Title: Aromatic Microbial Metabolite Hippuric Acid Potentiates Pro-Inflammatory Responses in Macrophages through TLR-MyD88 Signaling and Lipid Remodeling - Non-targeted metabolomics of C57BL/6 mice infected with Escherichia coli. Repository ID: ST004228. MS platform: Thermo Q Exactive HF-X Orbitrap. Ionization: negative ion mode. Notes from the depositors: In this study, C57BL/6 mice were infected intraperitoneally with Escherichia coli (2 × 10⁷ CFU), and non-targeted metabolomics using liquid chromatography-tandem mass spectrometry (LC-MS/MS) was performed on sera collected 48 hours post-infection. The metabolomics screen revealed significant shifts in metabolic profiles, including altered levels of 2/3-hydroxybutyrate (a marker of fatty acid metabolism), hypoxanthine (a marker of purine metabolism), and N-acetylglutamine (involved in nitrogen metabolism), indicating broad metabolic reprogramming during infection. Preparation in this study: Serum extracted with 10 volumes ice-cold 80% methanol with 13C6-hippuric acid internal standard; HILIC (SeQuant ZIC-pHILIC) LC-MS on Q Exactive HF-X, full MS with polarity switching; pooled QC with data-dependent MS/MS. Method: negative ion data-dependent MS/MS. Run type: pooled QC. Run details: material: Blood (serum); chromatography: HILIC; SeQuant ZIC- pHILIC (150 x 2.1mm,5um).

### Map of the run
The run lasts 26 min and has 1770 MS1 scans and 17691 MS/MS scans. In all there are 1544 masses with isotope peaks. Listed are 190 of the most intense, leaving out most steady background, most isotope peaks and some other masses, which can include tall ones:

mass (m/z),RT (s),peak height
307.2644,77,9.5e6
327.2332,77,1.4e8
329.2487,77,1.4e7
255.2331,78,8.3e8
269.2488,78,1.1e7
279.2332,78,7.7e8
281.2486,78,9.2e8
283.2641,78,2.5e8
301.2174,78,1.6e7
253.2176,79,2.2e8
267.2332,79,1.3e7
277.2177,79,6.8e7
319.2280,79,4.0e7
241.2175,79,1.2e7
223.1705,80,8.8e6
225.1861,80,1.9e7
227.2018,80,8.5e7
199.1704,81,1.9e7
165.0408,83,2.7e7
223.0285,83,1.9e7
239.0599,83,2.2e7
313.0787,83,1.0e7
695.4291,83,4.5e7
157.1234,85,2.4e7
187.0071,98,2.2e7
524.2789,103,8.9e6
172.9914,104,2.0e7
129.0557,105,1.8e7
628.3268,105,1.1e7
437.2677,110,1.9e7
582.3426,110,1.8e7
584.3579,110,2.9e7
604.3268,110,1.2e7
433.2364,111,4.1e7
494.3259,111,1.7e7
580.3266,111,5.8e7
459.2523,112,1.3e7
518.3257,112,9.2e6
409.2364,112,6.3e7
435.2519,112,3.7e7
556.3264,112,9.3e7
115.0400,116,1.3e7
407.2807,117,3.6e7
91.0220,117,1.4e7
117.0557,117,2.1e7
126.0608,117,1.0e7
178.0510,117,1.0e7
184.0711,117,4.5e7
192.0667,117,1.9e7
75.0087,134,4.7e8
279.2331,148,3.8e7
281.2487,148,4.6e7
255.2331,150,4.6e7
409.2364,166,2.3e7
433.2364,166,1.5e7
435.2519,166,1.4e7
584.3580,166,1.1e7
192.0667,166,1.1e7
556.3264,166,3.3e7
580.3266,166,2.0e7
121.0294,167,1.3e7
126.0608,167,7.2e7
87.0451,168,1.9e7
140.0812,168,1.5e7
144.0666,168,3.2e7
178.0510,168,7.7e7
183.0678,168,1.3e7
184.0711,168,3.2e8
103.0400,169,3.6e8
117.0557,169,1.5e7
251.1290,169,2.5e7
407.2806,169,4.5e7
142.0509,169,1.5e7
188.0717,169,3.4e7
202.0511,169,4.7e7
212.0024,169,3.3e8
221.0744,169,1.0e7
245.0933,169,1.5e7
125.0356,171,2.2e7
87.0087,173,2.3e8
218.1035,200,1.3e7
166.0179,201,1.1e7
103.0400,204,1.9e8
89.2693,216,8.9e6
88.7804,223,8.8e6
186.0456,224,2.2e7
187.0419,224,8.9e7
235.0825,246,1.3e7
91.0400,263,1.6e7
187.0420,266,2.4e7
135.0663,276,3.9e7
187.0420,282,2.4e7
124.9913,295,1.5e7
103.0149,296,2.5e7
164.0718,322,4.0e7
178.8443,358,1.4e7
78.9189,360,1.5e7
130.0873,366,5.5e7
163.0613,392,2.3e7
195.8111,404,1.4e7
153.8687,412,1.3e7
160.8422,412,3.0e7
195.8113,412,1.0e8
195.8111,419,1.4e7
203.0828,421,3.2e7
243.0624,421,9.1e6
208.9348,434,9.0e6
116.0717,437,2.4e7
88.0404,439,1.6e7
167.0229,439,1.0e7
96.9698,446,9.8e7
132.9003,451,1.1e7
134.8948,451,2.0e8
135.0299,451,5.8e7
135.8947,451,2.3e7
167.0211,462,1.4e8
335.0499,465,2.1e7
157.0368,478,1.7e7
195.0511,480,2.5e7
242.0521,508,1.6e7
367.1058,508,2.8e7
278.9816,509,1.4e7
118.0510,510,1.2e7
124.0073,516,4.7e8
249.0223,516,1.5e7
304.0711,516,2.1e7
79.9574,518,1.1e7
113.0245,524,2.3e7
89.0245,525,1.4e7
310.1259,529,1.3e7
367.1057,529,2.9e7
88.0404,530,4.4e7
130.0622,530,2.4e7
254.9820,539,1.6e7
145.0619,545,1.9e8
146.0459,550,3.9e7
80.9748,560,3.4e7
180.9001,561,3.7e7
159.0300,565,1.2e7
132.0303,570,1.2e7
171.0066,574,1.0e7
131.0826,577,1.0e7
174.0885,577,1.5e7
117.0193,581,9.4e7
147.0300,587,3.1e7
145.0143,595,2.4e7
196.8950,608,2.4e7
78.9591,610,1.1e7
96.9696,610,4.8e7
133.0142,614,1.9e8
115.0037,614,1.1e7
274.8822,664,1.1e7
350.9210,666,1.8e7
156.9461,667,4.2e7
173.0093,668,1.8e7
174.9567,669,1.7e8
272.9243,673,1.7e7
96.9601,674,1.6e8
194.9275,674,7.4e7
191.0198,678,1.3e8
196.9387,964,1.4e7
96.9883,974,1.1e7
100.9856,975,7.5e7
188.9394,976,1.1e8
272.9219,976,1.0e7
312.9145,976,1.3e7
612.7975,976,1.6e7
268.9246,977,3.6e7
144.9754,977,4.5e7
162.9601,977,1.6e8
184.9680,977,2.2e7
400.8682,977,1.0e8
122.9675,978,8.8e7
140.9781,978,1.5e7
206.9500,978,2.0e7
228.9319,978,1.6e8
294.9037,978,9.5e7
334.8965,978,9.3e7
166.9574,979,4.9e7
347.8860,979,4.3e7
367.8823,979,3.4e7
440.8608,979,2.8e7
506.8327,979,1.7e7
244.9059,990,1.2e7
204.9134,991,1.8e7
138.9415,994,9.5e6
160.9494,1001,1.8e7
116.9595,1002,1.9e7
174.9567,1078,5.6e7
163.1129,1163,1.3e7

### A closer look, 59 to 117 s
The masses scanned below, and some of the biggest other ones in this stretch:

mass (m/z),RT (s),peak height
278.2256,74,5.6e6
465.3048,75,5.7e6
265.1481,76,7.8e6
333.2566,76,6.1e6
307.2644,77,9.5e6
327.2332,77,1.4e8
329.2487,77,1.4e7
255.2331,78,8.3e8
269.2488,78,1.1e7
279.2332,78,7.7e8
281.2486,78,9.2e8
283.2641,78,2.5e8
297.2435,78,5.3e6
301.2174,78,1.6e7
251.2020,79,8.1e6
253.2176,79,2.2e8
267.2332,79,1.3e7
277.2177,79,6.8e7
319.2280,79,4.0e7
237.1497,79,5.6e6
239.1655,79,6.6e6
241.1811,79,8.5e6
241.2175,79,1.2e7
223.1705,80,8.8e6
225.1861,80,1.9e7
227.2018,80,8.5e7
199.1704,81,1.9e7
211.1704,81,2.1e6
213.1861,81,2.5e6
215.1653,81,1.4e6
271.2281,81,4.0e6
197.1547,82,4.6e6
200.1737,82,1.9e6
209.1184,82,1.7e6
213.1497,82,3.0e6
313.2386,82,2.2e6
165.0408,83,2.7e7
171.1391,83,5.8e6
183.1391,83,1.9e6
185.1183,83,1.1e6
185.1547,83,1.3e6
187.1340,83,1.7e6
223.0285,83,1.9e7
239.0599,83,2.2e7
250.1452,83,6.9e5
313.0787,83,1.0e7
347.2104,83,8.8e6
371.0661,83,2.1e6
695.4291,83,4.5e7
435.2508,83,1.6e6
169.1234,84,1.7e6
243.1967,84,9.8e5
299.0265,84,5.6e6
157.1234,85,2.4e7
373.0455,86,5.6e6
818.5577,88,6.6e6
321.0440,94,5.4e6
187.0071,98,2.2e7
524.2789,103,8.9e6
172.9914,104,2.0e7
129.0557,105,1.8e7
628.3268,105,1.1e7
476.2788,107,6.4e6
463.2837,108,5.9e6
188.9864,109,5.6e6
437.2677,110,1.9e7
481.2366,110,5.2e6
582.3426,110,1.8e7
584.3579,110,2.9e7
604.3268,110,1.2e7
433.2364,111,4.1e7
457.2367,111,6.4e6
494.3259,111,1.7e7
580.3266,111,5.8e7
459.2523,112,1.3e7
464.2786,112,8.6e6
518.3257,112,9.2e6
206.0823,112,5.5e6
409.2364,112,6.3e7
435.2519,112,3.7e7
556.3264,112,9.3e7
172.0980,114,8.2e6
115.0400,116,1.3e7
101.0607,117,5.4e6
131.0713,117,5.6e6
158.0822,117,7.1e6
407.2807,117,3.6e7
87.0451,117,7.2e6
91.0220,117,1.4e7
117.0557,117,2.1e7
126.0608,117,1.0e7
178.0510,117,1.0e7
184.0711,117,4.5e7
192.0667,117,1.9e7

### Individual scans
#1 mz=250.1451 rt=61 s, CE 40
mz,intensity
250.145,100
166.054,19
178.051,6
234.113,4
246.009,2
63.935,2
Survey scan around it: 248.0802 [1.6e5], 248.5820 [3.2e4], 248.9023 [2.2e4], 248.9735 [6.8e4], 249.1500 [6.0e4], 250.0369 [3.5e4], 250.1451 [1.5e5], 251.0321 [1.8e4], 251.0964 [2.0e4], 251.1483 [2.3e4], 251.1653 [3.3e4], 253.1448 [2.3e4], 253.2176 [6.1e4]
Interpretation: Best ion formula, uncertain: C14H20NO3-. This scan alone may not settle the call.

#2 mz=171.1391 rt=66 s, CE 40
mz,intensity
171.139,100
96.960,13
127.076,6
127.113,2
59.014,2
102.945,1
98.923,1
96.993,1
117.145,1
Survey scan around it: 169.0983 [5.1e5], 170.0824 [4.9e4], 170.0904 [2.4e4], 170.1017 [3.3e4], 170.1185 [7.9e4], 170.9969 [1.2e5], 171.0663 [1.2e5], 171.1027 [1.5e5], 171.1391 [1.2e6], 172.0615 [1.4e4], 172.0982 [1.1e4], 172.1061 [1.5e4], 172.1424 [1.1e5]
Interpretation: Likely formula C10H20O2 ([M-H]-, ion C10H19O2-).

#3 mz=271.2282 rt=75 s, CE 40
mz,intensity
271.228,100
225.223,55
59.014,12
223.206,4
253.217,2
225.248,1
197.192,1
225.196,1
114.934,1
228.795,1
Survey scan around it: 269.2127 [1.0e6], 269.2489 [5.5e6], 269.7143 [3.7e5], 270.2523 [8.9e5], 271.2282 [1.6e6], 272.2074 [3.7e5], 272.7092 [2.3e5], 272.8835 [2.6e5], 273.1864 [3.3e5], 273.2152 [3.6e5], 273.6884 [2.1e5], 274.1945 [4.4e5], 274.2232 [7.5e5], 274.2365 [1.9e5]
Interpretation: The ion is C16H31O3-. Estimated probability 1.00.
Peak formulas, by exact mass: 271.228 C16H31O3- precursor; 225.223 C15H29O- (CH2O2 lost); 223.206 C15H27O- (CH4O2 lost); 59.014 C2H3O2-

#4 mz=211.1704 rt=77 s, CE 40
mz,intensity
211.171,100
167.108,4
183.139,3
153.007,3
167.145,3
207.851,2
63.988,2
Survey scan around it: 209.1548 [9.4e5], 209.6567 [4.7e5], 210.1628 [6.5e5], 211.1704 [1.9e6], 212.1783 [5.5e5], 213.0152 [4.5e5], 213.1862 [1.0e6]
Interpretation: Likely formula C13H24O2 ([M-H]-, ion C13H23O2-).

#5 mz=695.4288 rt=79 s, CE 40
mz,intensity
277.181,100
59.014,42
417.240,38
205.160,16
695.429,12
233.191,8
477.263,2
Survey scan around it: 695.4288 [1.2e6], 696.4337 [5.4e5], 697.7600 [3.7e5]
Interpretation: Level 2: Antioxidant 697 | C40H60N2O8 | [M-H]- | CC(C)(C)c1cc(CCC(=O)OCCNC(=O)C(=O)NCCOC(=O)CCc2cc(C(C)(C)C)c(O)c(C(C)(C)C)c2)cc(C(C)(C)C)c1O.
Peak formulas, by exact mass: 695.429 C40H59N2O8- precursor; 417.240 C23H33N2O5-; 277.181 C17H25O3- (piece *OC(=O)CCc1cc(C(C)(C)C)c(O)c(C(C)(C)C)c1); 233.191 C16H25O- (piece *CCc1cc(C(C)(C)C)c(O)c(C(C)(C)C)c1); 205.160 C14H21O- (piece *c1cc(C(C)(C)C)c(O)c(C(C)(C)C)c1); 59.014 C2H3O2- acetate or sugar cross-ring ion

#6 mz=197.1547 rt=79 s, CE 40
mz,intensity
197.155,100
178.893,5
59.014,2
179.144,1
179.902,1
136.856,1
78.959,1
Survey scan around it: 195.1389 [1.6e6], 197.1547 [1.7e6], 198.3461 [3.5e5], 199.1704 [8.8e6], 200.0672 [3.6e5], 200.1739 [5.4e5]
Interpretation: The ion is C12H21O2-.

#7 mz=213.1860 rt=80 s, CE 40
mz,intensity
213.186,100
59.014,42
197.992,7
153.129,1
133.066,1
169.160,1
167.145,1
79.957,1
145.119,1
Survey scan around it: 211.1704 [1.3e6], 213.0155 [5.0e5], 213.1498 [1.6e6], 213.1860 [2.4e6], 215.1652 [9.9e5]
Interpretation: Likely formula C13H26O2 ([M-H]-, ion C13H25O2-). Estimated probability 1.00.
Peak formulas, by exact mass: 213.186 C13H25O2- precursor; 59.014 C2H3O2- (C11H22 lost)

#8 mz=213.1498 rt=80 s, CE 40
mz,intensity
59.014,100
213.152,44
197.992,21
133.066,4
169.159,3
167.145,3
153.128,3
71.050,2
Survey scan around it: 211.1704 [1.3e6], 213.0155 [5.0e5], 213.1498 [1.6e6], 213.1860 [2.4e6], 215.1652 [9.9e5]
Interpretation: Likely formula C12H22O3 ([M-H]-, ion C12H21O3-). Estimated probability 0.97.
Peak formulas, by exact mass: 213.152 C12H21O3- precursor; 59.014 C2H3O2- (C10H18O lost)

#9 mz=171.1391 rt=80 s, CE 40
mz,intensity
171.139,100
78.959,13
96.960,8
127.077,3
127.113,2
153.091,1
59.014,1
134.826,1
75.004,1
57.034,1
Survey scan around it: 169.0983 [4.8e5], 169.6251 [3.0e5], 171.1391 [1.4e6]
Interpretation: The ion is C10H19O2-. This scan alone may not settle the call.

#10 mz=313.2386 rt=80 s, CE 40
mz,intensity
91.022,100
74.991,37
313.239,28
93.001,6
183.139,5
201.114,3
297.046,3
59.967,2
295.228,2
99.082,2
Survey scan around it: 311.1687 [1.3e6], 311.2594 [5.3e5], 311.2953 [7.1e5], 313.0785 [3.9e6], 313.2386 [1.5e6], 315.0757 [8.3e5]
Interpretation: Best ion formula, uncertain: C18H33O4-. Another ion of the same compound would help confirm this. Some main peaks are unassigned, so the spectrum may be mixed. The spectrum may be mixed.

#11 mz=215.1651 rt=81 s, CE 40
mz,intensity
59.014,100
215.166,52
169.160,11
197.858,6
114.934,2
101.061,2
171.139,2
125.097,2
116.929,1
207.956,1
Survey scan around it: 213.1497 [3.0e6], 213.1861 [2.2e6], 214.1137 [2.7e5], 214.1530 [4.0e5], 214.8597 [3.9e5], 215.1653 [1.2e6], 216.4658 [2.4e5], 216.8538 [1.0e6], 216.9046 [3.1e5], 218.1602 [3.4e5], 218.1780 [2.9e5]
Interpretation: The ion is C12H23O3-. Estimated probability 1.00.
Peak formulas, by exact mass: 215.166 C12H23O3- precursor; 169.160 C11H21O- (CH2O2 lost); 59.014 C2H3O2- (C10H20O lost)

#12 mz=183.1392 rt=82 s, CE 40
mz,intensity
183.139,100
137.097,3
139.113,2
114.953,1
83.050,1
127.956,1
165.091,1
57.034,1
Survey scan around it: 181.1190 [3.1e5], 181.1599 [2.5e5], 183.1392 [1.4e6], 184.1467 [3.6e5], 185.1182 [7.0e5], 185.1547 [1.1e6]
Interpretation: Elutes with scan 4, which has this ion among its fragments, so it may be a piece formed before the scan. Without that clue: Likely formula C11H20O2 ([M-H]-, ion C11H19O2-). Estimated probability 0.96.
Peak formulas, by exact mass: 183.139 C11H19O2- precursor; 139.113 C9H15O- (C2H4O lost); 137.097 C9H13O- (C2H6O lost); 83.050 C5H7O- (C6H12O lost); 57.034 C3H5O- (C8H14O lost)
Possible structures for C11H20O2 [M-H]- (probability): 4,8-dimethylnon-7-enoic acid, CC(C)=CCCC(C)CCC(=O)O (11%); 1-(2-hydroxypropyl)-2-methylcyclohexane-1-carbaldehyde, CC(O)CC1(C=O)CCCCC1C (3%); none of these (86%)

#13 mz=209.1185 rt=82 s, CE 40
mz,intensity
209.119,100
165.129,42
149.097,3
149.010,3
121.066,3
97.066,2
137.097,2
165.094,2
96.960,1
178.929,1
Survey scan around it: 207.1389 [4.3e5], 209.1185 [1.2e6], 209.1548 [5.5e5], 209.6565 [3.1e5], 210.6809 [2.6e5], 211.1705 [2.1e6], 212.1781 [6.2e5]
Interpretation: The ion is C12H17O3-. Estimated probability 1.00.
Peak formulas, by exact mass: 209.119 C12H17O3- precursor; 165.129 C11H17O- (CO2 lost); 149.097 C10H13O- (C2H4O2 lost); 137.097 C9H13O- (C3H4O2 lost); 121.066 C8H9O- (C4H8O2 lost); 97.066 C6H9O- (C6H8O2 lost)

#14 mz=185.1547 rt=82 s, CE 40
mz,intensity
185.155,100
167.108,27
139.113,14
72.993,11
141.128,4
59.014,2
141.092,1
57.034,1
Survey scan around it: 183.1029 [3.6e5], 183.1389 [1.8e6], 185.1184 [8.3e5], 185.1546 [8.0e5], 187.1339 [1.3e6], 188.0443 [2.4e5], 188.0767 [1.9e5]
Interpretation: Likely formula C11H22O2 ([M-H]-, ion C11H21O2-). The spectrum may be mixed.

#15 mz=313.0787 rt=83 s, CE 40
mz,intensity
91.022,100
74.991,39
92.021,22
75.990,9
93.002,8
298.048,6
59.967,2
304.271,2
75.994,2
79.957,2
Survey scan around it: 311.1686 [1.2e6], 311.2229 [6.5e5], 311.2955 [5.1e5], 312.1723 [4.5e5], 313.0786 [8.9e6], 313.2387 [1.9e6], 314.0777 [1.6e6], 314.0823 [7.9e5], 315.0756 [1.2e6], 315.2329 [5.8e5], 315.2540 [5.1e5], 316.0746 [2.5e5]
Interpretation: Candidate ion formulas, none certain: C11H21O6S2-, score 0.84. If right, neutral C11H22O6S2, [M-H]-. Assuming C11H21O6S2-: fragments: 93.002 C2H5O2S-, 91.022 C3H7OS-, 74.991 C2H3OS-.

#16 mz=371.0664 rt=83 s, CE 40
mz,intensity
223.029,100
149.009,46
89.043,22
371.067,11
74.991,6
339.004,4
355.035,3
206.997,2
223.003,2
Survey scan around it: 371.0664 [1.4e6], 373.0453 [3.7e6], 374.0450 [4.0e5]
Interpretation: Candidate ion formulas, none certain: C13H15N4O7S-, score 0.22.

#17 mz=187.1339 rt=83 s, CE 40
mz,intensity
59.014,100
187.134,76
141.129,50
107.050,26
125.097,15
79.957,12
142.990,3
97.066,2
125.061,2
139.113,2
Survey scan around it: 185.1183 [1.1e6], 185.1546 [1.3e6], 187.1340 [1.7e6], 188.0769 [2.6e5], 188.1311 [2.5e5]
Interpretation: The ion is C10H19O3-. Estimated probability 0.99.
Peak formulas, by exact mass: 187.134 C10H19O3- precursor; 141.129 C9H17O- (CH2O2 lost); 125.097 C8H13O- (C2H6O2 lost); 107.050 C7H7O-; 59.014 C2H3O2- (C8H16O lost)

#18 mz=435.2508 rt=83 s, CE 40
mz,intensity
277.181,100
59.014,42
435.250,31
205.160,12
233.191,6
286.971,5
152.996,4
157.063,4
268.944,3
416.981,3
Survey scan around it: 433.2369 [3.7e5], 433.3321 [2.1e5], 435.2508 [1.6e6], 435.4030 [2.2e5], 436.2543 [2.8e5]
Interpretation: Likely formula C23H36N2O6 ([M-H]-, ion C23H35N2O6-). Estimated probability 0.96.
Peak formulas, by exact mass: 435.250 C23H35N2O6- precursor; 277.181 C17H25O3- (C6H10N2O3 lost); 233.191 C16H25O-; 205.160 C14H21O-; 59.014 C2H3O2-
Possible structures for C23H36N2O6 [M-H]- (probability): CC(C)(C)c1cc(CCC(=O)OCCNC(=O)C(=O)NCCO)cc(C(C)(C)C)c1O (in silico) (22%); none of these (78%)

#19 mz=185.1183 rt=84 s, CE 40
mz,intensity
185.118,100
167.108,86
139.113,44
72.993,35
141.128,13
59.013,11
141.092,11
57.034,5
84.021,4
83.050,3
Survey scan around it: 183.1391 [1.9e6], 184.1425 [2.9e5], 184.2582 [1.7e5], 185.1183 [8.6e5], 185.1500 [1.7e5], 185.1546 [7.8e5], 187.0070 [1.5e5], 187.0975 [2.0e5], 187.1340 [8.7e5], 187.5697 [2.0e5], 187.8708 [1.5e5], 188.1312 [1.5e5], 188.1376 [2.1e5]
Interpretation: The ion is C10H17O3-. Estimated probability 1.00.
Peak formulas, by exact mass: 185.118 C10H17O3- precursor; 167.108 C10H15O2- (H2O lost); 141.128 C9H17O- (CO2 lost); 141.092 C8H13O2- (C2H4O lost); 139.113 C9H15O- (CH2O2 lost); 72.993 C2HO3- (C8H16 lost); 59.013 C2H3O2- (C8H14O lost); 57.034 C3H5O- (C7H12O2 lost)

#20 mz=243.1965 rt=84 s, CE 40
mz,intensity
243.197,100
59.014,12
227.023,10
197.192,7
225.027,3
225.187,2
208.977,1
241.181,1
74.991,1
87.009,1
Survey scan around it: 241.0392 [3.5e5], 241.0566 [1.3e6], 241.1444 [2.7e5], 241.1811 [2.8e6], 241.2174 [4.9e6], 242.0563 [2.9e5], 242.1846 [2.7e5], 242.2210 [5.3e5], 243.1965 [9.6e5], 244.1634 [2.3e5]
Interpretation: The ion is C14H27O3-. Estimated probability 0.98.
Peak formulas, by exact mass: 243.197 C14H27O3- precursor; 197.192 C13H25O- (CH2O2 lost); 87.009 C3H3O3- (C11H24 lost); 59.014 C2H3O2- (C12H24O lost)

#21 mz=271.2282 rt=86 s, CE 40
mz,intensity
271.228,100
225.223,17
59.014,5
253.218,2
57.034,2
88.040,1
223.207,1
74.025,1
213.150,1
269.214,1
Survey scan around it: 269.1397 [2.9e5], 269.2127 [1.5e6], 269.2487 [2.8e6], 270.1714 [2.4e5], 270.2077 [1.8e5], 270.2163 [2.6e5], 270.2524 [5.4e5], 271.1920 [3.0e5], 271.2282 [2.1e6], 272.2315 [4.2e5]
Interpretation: The ion is C16H31O3-. Estimated probability 1.00. Class: Fatty Acyls.
Peak formulas, by exact mass: 271.228 C16H31O3- precursor; 253.218 C16H29O2- (H2O lost); 225.223 C15H29O- (CH2O2 lost); 223.207 C15H27O- (CH4O2 lost); 213.150 C12H21O3- (C4H10 lost); 59.014 C2H3O2-; 57.034 C3H5O-

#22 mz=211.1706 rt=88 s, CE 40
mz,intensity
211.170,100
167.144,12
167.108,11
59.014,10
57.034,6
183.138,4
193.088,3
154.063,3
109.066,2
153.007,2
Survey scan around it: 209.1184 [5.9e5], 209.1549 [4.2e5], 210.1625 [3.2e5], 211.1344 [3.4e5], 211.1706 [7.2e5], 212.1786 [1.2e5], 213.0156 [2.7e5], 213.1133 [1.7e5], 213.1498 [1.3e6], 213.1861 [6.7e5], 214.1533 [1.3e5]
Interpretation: Likely formula C13H24O2 ([M-H]-, ion C13H23O2-). Estimated probability 0.97.
Peak formulas, by exact mass: 211.170 C13H23O2- precursor; 183.138 C11H19O2- (C2H4 lost); 167.144 C11H19O- (C2H4O lost); 167.108 C10H15O2- (C3H8 lost); 109.066 C7H9O- (C6H14O lost); 59.014 C2H3O2- (C11H20 lost); 57.034 C3H5O- (C10H18O lost)

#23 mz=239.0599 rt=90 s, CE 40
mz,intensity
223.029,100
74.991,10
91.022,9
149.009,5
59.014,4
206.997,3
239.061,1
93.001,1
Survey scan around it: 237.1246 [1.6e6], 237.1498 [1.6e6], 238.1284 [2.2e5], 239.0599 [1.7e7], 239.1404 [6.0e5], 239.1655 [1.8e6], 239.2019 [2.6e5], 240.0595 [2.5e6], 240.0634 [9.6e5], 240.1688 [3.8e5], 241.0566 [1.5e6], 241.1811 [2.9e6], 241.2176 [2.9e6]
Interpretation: Candidate ion formulas, none certain: C8H15O6S-, score 0.84. If right, neutral C8H16O6S, [M-H]-. Assuming C8H15O6S-: fragment formulas: 223.029 C7H11O6S-, 149.009 C4H5O6-, 91.022 C3H7OS-, 74.991 C2H3OS-.

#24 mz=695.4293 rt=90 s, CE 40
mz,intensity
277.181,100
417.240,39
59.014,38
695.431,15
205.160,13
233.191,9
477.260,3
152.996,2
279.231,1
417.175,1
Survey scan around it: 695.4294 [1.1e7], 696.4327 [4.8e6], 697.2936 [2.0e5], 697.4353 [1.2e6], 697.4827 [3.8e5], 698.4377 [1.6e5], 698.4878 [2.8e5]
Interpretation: [M-H]- of Antioxidant 697 (C40H60N2O8); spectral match. CC(C)(C)c1cc(CCC(=O)OCCNC(=O)C(=O)NCCOC(=O)CCc2cc(C(C)(C)C)c(O)c(C(C)(C)C)c2)cc(C(C)(C)C)c1O.
Peak formulas, by exact mass: 695.431 C40H59N2O8- precursor; 477.260 C25H37N2O7-; 417.240 C23H33N2O5-; 277.181 C17H25O3- (piece *OC(=O)CCc1cc(C(C)(C)C)c(O)c(C(C)(C)C)c1); 233.191 C16H25O- (piece *CCc1cc(C(C)(C)C)c(O)c(C(C)(C)C)c1); 205.160 C14H21O- (piece *c1cc(C(C)(C)C)c(O)c(C(C)(C)C)c1); 59.014 C2H3O2- acetate or sugar cross-ring ion

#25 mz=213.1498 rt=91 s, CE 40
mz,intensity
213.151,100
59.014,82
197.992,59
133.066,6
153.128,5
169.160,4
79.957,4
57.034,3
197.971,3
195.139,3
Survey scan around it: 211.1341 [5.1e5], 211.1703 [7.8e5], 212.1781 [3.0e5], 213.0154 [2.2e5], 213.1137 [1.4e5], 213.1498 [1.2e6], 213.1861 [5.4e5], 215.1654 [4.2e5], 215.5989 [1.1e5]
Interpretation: Likely formula C12H22O3 ([M-H]-, ion C12H21O3-). Estimated probability 0.96.
Peak formulas, by exact mass: 213.151 C12H21O3- precursor; 169.160 C11H21O- (CO2 lost); 153.128 C10H17O- (C2H4O2 lost); 133.066 C9H9O-; 59.014 C2H3O2- (C10H18O lost)

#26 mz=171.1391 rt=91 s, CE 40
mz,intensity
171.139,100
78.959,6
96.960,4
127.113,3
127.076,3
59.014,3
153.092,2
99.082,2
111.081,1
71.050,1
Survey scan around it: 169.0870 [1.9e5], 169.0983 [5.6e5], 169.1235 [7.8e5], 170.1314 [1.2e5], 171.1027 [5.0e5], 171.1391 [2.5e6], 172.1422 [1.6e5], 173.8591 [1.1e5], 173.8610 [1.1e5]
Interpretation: Likely formula C10H20O2 ([M-H]-, ion C10H19O2-). Estimated probability 0.94.
Peak formulas, by exact mass: 171.139 C10H19O2- precursor; 127.113 C8H15O- (C2H4O lost); 127.076 C7H11O2- (C3H8 lost); 111.081 C7H11O- (C3H8O lost); 99.082 C6H11O- (C4H8O lost); 71.050 C4H7O- (C6H12O lost); 59.014 C2H3O2- (C8H16 lost)

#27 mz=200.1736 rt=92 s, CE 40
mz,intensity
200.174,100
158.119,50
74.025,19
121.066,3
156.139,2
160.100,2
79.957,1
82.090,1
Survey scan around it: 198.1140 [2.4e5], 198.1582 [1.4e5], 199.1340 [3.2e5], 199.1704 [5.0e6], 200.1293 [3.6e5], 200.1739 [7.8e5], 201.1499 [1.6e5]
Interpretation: Unknown.

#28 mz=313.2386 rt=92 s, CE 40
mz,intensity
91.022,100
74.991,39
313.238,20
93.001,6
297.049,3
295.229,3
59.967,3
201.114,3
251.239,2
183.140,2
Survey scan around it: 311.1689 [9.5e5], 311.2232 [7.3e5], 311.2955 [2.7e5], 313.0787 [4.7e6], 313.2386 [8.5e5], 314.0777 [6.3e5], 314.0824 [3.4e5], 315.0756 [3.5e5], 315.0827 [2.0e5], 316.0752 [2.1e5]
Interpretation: Best ion formula, uncertain: C18H33O4-. Another ion of the same compound would help confirm this. Some main peaks are unassigned, so the spectrum may be mixed. The spectrum may be mixed.

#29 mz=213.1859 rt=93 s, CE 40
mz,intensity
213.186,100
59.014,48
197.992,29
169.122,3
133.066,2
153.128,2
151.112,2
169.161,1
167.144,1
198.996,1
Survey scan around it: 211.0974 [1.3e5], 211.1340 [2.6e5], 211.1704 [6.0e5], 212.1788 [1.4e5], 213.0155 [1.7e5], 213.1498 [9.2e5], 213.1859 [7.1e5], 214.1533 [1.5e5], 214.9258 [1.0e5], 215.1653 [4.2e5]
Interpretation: Likely formula C13H26O2 ([M-H]-, ion C13H25O2-). Estimated probability 1.00.
Peak formulas, by exact mass: 213.186 C13H25O2- precursor; 59.014 C2H3O2- (C11H22 lost)

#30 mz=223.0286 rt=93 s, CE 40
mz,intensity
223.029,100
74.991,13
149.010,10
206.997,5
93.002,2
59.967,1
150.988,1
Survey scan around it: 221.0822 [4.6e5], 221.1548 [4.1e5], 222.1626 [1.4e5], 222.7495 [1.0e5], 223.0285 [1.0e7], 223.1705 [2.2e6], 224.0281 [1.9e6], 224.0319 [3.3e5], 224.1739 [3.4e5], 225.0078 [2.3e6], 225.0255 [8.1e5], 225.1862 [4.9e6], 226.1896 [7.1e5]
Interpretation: Candidate ion formulas, none certain: C7H11O6S-, score 0.87. If right, neutral C7H12O6S, [M-H]-. Assuming C7H11O6S-: assigned ions: 206.997 C6H7O6S-, 149.010 C4H5O6-, 93.002 C2H5O2S-, 74.991 C2H3OS-.

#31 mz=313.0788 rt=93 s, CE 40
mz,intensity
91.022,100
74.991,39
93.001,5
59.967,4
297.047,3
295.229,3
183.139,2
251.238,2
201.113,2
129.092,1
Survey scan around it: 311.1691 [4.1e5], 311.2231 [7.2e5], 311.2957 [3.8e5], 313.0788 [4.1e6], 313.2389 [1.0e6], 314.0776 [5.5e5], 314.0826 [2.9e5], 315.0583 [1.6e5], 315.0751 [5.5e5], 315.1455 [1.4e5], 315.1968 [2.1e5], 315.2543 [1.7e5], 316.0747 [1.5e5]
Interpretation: Candidate ion formulas, none certain: C11H21O6S2-, score 0.80. If right, neutral C11H22O6S2, [M-H]-. Assuming C11H21O6S2-: assigned product ions: 93.001 C2H5O2S-, 91.022 C3H7OS-, 74.991 C2H3OS-.

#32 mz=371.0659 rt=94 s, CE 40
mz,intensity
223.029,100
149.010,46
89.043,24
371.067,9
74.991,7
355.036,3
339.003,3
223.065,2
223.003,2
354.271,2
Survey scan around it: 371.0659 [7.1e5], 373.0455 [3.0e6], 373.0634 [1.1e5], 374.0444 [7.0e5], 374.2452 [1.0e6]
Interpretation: Candidate ion formulas, none certain: C12H19O11S-, score 0.15.

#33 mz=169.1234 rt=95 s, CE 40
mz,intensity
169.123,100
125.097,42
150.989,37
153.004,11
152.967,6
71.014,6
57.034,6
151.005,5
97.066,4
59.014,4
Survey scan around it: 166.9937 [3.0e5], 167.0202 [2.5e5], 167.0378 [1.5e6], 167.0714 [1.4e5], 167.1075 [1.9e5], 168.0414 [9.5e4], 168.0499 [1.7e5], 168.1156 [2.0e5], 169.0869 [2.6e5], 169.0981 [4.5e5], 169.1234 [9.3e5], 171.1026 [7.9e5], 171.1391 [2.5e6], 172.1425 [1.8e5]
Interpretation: Likely formula C10H18O2 ([M-H]-, ion C10H17O2-).

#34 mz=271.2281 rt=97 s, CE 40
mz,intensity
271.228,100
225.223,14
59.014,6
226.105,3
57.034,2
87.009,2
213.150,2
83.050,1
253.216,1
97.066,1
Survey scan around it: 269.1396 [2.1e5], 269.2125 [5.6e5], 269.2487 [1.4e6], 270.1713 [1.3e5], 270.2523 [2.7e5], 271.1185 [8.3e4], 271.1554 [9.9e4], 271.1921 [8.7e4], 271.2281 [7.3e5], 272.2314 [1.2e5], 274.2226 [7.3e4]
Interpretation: The ion is C16H31O3-. Estimated probability 0.99. Class: Fatty Acyls.
Peak formulas, by exact mass: 271.228 C16H31O3- precursor; 225.223 C15H29O- (CH2O2 lost); 213.150 C12H21O3- (C4H10 lost); 97.066 C6H9O- (C10H22O2 lost); 87.009 C3H3O3- (C13H28 lost); 83.050 C5H7O- (C11H24O2 lost); 59.014 C2H3O2-; 57.034 C3H5O-

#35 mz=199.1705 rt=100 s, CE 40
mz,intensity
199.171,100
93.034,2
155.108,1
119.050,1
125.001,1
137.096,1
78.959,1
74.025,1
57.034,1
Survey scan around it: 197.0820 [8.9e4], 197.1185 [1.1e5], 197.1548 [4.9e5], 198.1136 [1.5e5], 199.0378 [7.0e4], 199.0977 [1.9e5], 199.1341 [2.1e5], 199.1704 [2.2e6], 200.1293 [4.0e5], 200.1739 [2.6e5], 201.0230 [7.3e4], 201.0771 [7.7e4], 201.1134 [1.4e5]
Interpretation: Likely formula C12H24O2 ([M-H]-, ion C12H23O2-).

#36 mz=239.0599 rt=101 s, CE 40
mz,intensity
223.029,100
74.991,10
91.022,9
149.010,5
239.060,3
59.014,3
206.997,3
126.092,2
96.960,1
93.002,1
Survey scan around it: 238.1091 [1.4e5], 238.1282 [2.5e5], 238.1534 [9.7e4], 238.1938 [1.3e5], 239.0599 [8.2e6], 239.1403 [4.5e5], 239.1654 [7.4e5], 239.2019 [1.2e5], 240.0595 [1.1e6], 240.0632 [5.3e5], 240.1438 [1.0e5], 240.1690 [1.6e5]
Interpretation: Candidate ion formulas, none certain: C8H15O6S-, score 0.81. If right, neutral C8H16O6S, [M-H]-. Assuming C8H15O6S-: fragments: 223.029 C7H11O6S-, 149.010 C4H5O6-, 91.022 C3H7OS-, 74.991 C2H3OS-.

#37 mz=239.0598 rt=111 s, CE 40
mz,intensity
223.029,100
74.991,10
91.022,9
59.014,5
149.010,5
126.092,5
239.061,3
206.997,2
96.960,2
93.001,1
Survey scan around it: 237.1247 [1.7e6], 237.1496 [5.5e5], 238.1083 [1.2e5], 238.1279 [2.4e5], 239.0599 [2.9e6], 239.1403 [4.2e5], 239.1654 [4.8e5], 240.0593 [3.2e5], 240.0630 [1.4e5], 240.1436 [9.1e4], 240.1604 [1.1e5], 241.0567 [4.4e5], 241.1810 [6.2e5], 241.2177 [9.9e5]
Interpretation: Candidate ion formulas, none certain: C8H15O6S-, score 0.89. If right, neutral C8H16O6S, [M-H]-. Assuming C8H15O6S-: peaks explained: 223.029 C7H11O6S-, 149.010 C4H5O6-, 91.022 C3H7OS-, 74.991 C2H3OS-, 59.014 C2H3O2-.

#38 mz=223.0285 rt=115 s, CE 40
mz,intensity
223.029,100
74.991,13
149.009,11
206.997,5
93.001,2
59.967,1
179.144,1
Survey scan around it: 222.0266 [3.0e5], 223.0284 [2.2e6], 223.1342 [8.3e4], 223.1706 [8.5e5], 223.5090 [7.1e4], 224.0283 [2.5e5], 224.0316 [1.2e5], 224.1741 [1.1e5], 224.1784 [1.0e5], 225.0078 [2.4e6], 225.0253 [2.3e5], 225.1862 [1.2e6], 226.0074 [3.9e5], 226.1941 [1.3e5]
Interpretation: The ion is best explained as C7H11O6S-.
Peak formulas, by exact mass: 223.029 C7H11O6S- precursor; 206.997 C6H7O6S- (CH4 lost); 149.009 C4H5O6- (C3H6S lost); 93.001 C2H5O2S- (C5H6O4 lost); 74.991 C2H3OS- (C5H8O5 lost)

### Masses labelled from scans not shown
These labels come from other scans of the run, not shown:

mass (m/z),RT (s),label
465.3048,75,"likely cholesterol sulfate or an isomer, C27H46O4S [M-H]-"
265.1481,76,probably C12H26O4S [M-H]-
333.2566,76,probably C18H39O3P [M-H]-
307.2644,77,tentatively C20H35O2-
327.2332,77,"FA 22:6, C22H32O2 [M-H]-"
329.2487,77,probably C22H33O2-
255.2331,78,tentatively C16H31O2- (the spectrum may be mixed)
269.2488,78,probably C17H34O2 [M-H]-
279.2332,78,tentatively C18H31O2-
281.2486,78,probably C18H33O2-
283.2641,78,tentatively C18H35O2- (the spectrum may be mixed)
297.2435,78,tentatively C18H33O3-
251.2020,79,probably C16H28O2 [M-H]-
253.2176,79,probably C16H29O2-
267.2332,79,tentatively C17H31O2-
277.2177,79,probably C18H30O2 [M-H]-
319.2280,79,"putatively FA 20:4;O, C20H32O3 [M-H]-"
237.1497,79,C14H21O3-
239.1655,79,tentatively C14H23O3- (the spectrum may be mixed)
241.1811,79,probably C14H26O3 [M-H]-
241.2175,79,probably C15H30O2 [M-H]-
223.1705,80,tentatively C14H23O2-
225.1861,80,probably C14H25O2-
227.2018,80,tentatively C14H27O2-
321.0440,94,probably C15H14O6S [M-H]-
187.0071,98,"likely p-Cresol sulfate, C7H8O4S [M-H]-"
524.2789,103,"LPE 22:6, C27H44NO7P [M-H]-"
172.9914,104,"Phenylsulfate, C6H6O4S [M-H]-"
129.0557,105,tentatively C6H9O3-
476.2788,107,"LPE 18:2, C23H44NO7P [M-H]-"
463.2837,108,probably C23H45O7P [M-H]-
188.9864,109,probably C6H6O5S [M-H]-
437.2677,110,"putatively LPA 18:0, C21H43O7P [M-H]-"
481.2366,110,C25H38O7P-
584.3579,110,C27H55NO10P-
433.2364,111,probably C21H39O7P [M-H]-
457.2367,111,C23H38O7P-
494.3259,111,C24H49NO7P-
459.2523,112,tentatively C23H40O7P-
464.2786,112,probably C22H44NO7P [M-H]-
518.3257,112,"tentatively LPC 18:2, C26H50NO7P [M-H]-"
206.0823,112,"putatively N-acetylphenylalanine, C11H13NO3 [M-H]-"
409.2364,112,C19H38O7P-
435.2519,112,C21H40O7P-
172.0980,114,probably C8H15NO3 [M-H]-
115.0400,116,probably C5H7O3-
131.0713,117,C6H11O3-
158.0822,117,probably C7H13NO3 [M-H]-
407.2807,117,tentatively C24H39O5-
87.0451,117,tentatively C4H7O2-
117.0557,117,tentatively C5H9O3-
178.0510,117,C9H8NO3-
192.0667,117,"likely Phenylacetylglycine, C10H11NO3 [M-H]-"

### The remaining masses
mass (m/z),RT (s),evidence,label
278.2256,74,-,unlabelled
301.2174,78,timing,probably [M-H-H2O]- of the molecule that gives 319.2280 (putatively FA 20:4;O)
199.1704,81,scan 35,probably C12H24O2 [M-H]-
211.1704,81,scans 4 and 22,probably C13H24O2 [M-H]-
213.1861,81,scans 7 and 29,probably C13H26O2 [M-H]-
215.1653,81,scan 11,C12H23O3-
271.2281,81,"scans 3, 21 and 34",C16H31O3-
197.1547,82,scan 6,probably C12H21O2-
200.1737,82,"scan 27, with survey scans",probably an isotope peak of 199.1704
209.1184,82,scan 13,C12H17O3-
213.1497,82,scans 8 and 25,probably C12H22O3 [M-H]-
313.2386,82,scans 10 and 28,tentatively C18H33O4- (the spectrum may be mixed)
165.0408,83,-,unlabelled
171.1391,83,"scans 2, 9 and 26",probably C10H20O2 [M-H]-
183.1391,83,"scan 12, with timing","C11H19O2-, probably an in-source fragment of the molecule that gives 211.1704 (C13H24O2)"
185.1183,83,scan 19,C10H17O3-
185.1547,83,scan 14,probably C11H22O2 [M-H]- (the spectrum may be mixed)
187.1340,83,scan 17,C10H19O3-
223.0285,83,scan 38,C7H11O6S-
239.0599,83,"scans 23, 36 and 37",unlabelled
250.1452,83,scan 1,tentatively C14H20NO3-
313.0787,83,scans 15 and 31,unlabelled
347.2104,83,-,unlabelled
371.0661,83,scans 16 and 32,unlabelled
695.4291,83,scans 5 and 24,"putatively Antioxidant 697, C40H60N2O8 [M-H]-, usually a lab contaminant"
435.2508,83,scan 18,probably C23H36N2O6 [M-H]-
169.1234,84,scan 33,probably C10H18O2 [M-H]-
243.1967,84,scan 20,C14H27O3-
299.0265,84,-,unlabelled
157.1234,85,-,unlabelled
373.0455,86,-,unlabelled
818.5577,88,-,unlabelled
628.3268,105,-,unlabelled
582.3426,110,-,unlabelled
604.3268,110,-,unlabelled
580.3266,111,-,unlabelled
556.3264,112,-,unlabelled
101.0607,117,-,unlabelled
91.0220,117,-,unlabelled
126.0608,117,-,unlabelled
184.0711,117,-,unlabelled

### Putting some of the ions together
- At 79 s, 2 masses probably come from one molecule, putatively FA 20:4;O (C20H32O3): 319.2280 [M-H]- and 301.2174 [M-H-H2O]-.
- At 81 s, 2 masses probably come from one molecule, C13H24O2: 211.1704 [M-H]- and 183.1391 fragment.